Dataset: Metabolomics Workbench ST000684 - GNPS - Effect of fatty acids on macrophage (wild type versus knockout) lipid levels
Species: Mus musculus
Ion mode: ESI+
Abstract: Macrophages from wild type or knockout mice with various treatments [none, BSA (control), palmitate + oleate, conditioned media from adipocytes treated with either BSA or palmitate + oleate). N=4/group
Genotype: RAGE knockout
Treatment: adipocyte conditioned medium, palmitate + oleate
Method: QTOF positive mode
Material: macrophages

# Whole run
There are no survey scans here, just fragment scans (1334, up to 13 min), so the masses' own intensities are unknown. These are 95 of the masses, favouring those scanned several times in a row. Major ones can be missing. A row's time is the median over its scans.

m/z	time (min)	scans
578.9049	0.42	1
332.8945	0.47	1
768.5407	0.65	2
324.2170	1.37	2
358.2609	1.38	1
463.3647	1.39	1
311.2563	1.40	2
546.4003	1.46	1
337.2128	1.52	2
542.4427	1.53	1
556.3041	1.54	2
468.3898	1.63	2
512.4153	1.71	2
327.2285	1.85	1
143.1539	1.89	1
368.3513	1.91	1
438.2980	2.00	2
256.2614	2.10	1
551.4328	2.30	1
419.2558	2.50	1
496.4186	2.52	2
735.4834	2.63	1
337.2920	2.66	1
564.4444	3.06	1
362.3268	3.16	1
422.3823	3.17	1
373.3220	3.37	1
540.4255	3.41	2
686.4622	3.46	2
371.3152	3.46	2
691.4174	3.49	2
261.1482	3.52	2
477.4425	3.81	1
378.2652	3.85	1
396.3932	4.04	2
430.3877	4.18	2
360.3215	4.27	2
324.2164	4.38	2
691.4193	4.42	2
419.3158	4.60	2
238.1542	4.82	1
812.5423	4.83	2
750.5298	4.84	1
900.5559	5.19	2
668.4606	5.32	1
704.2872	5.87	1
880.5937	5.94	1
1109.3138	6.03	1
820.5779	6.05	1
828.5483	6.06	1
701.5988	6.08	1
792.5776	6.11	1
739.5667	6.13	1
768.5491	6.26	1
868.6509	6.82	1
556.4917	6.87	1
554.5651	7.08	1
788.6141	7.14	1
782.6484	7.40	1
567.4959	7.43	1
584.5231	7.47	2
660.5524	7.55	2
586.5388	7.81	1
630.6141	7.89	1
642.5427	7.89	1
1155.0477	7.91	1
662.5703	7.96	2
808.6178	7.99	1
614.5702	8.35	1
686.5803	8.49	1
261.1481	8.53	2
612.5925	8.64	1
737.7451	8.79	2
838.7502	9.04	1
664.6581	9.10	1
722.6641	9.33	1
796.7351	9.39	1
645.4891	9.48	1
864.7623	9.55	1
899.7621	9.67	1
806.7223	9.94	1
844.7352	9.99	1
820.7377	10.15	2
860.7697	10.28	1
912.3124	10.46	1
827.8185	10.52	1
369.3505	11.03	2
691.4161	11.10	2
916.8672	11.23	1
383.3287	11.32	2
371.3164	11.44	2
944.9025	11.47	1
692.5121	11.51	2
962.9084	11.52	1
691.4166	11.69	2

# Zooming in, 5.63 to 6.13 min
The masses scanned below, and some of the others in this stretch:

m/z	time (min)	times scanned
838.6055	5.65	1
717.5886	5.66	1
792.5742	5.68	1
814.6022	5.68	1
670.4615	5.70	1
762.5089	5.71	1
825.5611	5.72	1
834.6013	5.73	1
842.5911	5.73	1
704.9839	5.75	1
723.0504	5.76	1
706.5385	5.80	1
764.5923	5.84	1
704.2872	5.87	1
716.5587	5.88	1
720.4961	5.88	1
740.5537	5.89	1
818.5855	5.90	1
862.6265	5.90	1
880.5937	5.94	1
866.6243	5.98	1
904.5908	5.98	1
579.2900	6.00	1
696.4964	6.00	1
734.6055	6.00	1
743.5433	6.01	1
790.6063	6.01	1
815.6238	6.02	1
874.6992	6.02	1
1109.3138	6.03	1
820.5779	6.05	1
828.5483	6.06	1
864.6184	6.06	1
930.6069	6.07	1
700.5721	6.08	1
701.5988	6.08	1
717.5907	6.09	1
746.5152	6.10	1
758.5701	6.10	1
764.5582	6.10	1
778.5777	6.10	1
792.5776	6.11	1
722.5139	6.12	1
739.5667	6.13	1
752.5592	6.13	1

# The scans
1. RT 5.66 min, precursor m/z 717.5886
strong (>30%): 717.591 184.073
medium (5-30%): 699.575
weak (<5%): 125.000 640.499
[M+H]+ of SM 35:1;O2, C40H81N2O6P. Estimated probability 0.98.
Fragment ions:
- m/z 717.591 precursor
- m/z 699.575 C40H80N2O5P+
- m/z 184.073 C5H15NO4P+

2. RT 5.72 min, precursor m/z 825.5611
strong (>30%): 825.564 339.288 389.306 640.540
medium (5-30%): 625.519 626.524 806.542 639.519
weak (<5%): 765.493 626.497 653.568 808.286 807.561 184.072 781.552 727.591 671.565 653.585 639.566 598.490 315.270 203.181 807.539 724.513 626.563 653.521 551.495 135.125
Tentative composition C46H82O10P+.
Fragment ions:
- m/z 825.564 precursor
- m/z 653.568 C40H77O6+
- m/z 640.540 C42H72O4+•
- m/z 639.519 C38H71O7+
- m/z 626.524 C41H70O4+•
- m/z 389.306 C25H41O3+
- m/z 339.288 C21H39O3+

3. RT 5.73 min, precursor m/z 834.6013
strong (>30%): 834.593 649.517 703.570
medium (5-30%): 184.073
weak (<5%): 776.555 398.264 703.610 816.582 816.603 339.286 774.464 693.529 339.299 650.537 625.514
C48H85NO8P+; most likely C48H84NO8P as [M+H]+. No structure assigned. Estimated probability 0.88. Likely class: Glycerophospholipids.
Fragment ions:
- m/z 834.593 precursor
- m/z 816.582 C48H83NO7P+
- m/z 776.555 C45H79NO7P+
- m/z 398.264 C18H41NO6P+
- m/z 339.286 C21H39O3+
- m/z 184.073 C5H15NO4P+

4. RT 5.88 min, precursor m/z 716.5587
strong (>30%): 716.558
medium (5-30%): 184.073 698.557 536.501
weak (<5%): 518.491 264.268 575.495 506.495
Level 3: PC O-32:2 | C40H78NO7P | [M+H]+.
Fragment ions:
- m/z 716.558 precursor
- m/z 536.501 C34H66NO3+
- m/z 518.491 C34H64NO2+
- m/z 264.268 C18H34N+
- m/z 184.073 C5H15NO4P+

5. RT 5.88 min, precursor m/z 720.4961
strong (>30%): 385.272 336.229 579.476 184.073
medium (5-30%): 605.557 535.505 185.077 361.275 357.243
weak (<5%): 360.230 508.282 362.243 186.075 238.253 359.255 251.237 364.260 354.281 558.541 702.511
The ion is C41H71NO7P+. Estimated probability 0.99. Likely class: Glycerophospholipids.
Fragment ions:
- m/z 579.476 C39H63O3+
- m/z 535.505 C35H67O3+
- m/z 508.282 C27H43NO6P+
- m/z 361.275 C23H37O3+
- m/z 357.243 C23H33O3+
- m/z 184.073 C5H15NO4P+

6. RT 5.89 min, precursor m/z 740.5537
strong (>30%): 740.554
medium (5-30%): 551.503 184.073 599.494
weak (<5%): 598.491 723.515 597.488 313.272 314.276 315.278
Level 3: PC O-34:4 | C42H78NO7P | [M+H]+. Only the total of carbons and double bonds is known.
Fragment ions:
- m/z 740.554 precursor
- m/z 598.491 C35H69NO4P+
- m/z 551.503 C35H67O4+
- m/z 313.272 C19H37O3+
- m/z 184.073 C5H15NO4P+

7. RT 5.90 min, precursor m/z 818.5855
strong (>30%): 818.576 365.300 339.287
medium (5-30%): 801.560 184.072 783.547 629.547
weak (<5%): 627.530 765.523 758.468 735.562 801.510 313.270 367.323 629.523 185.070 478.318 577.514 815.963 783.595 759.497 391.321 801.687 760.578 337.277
Neutral losses: NH3 to 801.560, H2O + NH3 to 783.547.

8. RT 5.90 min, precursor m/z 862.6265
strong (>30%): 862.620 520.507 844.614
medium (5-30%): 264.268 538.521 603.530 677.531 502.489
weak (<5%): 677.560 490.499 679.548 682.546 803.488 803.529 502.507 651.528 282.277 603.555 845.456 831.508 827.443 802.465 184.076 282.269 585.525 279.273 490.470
Tentative: Hex2Cer 18:1;O2/16:0 (C46H87NO13, [M+H]+). Double-bond positions are not determined. Class: dihexosylceramide.
Fragment ions:
- m/z 862.620 precursor
- m/z 844.614 C46H86NO12+
- m/z 538.521 C34H68NO3+
- m/z 520.507 C34H66NO2+
- m/z 282.277 C18H36NO+
- m/z 264.268 C18H34N+

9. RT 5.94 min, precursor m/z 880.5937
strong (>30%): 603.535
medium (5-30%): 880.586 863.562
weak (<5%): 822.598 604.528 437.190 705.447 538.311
C45H87NO13P+; most likely C45H83O13P as [M+NH4]+. No structure assigned. Estimated probability 1.00. Likely class: Glycerophospholipids.
Fragment ions:
- m/z 880.586 precursor
- m/z 863.562 C45H84O13P+
- m/z 603.535 C39H71O4+

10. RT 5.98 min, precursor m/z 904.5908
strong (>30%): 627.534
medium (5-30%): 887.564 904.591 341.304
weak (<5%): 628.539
C47H87NO13P+; most likely C47H83O13P as [M+NH4]+. No structure assigned. Estimated probability 0.99. Likely class: Glycerophospholipids.
Fragment ions:
- m/z 904.591 precursor
- m/z 887.564 C47H84O13P+
- m/z 627.534 C41H71O4+
- m/z 341.304 C21H41O3+

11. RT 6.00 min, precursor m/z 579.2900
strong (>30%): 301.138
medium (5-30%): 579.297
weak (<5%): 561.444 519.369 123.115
Tentative composition C32H44NaO8+. Estimated probability 0.84.
Fragment ions:
- m/z 579.297 precursor
- m/z 301.138 C16H22NaO4+

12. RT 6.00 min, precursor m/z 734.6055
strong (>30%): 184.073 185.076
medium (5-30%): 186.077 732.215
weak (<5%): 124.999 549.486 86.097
[M+H]+ of PC O-33:0, C41H84NO7P (rule-based lipid annotation).
Fragment ions:
- m/z 184.073 C5H15NO4P+
- m/z 124.999 C2H6O4P+

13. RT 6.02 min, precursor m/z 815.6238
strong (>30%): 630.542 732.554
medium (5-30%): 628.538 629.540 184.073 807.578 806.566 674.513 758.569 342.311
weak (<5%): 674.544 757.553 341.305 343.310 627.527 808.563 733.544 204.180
Tentative composition C45H88N2O8P+.
Fragment ions:
- m/z 758.569 C42H81NO8P+
- m/z 732.554 C40H79NO8P+
- m/z 674.513 C37H73NO7P+
- m/z 630.542 C40H72NO4+
- m/z 184.073 C5H15NO4P+

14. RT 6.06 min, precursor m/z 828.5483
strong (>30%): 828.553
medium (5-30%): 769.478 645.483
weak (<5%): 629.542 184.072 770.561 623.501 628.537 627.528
C46H80NNaO8P+; most likely C46H80NO8P as [M+Na]+. No structure assigned. Estimated probability 0.92. Likely class: Glycerophospholipids.
Fragment ions:
- m/z 828.553 precursor
- m/z 769.478 C43H71NaO8P+

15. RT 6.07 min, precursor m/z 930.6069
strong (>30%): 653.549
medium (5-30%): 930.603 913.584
C49H89NO13P+; most likely C49H85O13P as [M+NH4]+. No structure assigned. Estimated probability 1.00. Likely class: Glycerophospholipids.
Fragment ions:
- m/z 930.603 precursor
- m/z 913.584 C49H86O13P+

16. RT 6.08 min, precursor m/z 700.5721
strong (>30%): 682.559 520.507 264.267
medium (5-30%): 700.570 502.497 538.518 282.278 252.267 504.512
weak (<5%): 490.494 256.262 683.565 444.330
Lipid: HexCer 18:1;O2/16:0 (C40H77NO8, [M+H]+).
Fragment ions:
- m/z 700.570 precursor
- m/z 682.559 C40H76NO7+
- m/z 538.518 C34H68NO3+
- m/z 520.507 C34H66NO2+
- m/z 504.512 C34H66NO+
- m/z 502.497 C34H64NO+
- m/z 490.494 C33H64NO+
- m/z 282.278 C18H36NO+
- m/z 264.267 C18H34N+
- m/z 252.267 C17H34N+

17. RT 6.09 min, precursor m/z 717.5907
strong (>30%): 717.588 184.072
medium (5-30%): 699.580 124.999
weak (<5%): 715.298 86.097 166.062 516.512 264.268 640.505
Lipid: SM 35:1;O2 (C40H81N2O6P, [M+H]+).
Fragment ions:
- m/z 717.588 precursor
- m/z 699.580 C40H80N2O5P+
- m/z 184.072 C5H15NO4P+
- m/z 124.999 C2H6O4P+

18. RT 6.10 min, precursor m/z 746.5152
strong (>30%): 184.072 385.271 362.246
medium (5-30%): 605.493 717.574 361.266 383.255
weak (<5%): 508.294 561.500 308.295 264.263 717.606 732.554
The ion is C43H73NO7P+. Estimated probability 0.97. Likely class: Glycerophospholipids.
Fragment ions:
- m/z 605.493 C41H65O3+
- m/z 184.072 C5H15NO4P+

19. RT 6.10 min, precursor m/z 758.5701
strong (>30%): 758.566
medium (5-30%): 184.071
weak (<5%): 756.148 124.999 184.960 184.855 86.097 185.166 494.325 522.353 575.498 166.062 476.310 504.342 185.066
PC 34:2, C42H80NO8P, [M+H]+; phosphatidylcholine by its class-specific fragments. Sum composition; the individual chains are not resolved.
Fragment ions:
- m/z 758.566 precursor
- m/z 124.999 C2H6O4P+
- m/z 86.097 C5H12N+

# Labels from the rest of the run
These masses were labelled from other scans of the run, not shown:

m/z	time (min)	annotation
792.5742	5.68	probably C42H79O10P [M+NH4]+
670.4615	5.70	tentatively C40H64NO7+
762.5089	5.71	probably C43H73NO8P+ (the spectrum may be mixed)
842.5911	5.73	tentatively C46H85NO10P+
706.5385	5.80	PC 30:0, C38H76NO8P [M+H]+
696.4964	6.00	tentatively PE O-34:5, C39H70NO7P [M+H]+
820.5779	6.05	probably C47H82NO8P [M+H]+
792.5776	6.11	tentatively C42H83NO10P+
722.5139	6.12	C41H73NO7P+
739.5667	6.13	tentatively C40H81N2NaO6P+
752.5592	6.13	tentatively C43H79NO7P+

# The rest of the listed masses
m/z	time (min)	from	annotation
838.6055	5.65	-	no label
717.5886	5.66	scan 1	SM 35:1;O2, C40H81N2O6P [M+H]+
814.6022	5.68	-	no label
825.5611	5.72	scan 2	tentatively C46H82O10P+
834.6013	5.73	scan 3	probably C48H84NO8P [M+H]+
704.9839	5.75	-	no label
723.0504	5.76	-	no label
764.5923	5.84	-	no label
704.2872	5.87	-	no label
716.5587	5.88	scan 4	PC O-32:2, C40H78NO7P [M+H]+
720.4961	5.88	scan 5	C41H71NO7P+
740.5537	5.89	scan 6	PC O-34:4, C42H78NO7P [M+H]+
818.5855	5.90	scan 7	no label
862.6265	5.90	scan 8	tentatively Hex2Cer 18:1;O2/16:0 or an isomer, C46H87NO13 [M+H]+
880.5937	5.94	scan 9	probably C45H83O13P [M+NH4]+
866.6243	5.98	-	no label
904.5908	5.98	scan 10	probably C47H83O13P [M+NH4]+
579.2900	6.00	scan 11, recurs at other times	tentatively C32H44NaO8+ (perhaps background, or a peak's tail)
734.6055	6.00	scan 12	PC O-33:0, C41H84NO7P [M+H]+
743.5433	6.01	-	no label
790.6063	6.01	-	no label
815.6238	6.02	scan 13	tentatively C45H88N2O8P+
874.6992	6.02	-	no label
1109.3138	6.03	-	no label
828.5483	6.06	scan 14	probably C46H80NO8P [M+Na]+
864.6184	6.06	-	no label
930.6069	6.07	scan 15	probably C49H85O13P [M+NH4]+
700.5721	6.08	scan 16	HexCer 18:1;O2/16:0, C40H77NO8 [M+H]+
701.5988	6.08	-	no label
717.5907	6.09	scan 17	SM 35:1;O2, C40H81N2O6P [M+H]+
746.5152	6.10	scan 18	C43H73NO7P+
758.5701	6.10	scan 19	PC 34:2, C42H80NO8P [M+H]+
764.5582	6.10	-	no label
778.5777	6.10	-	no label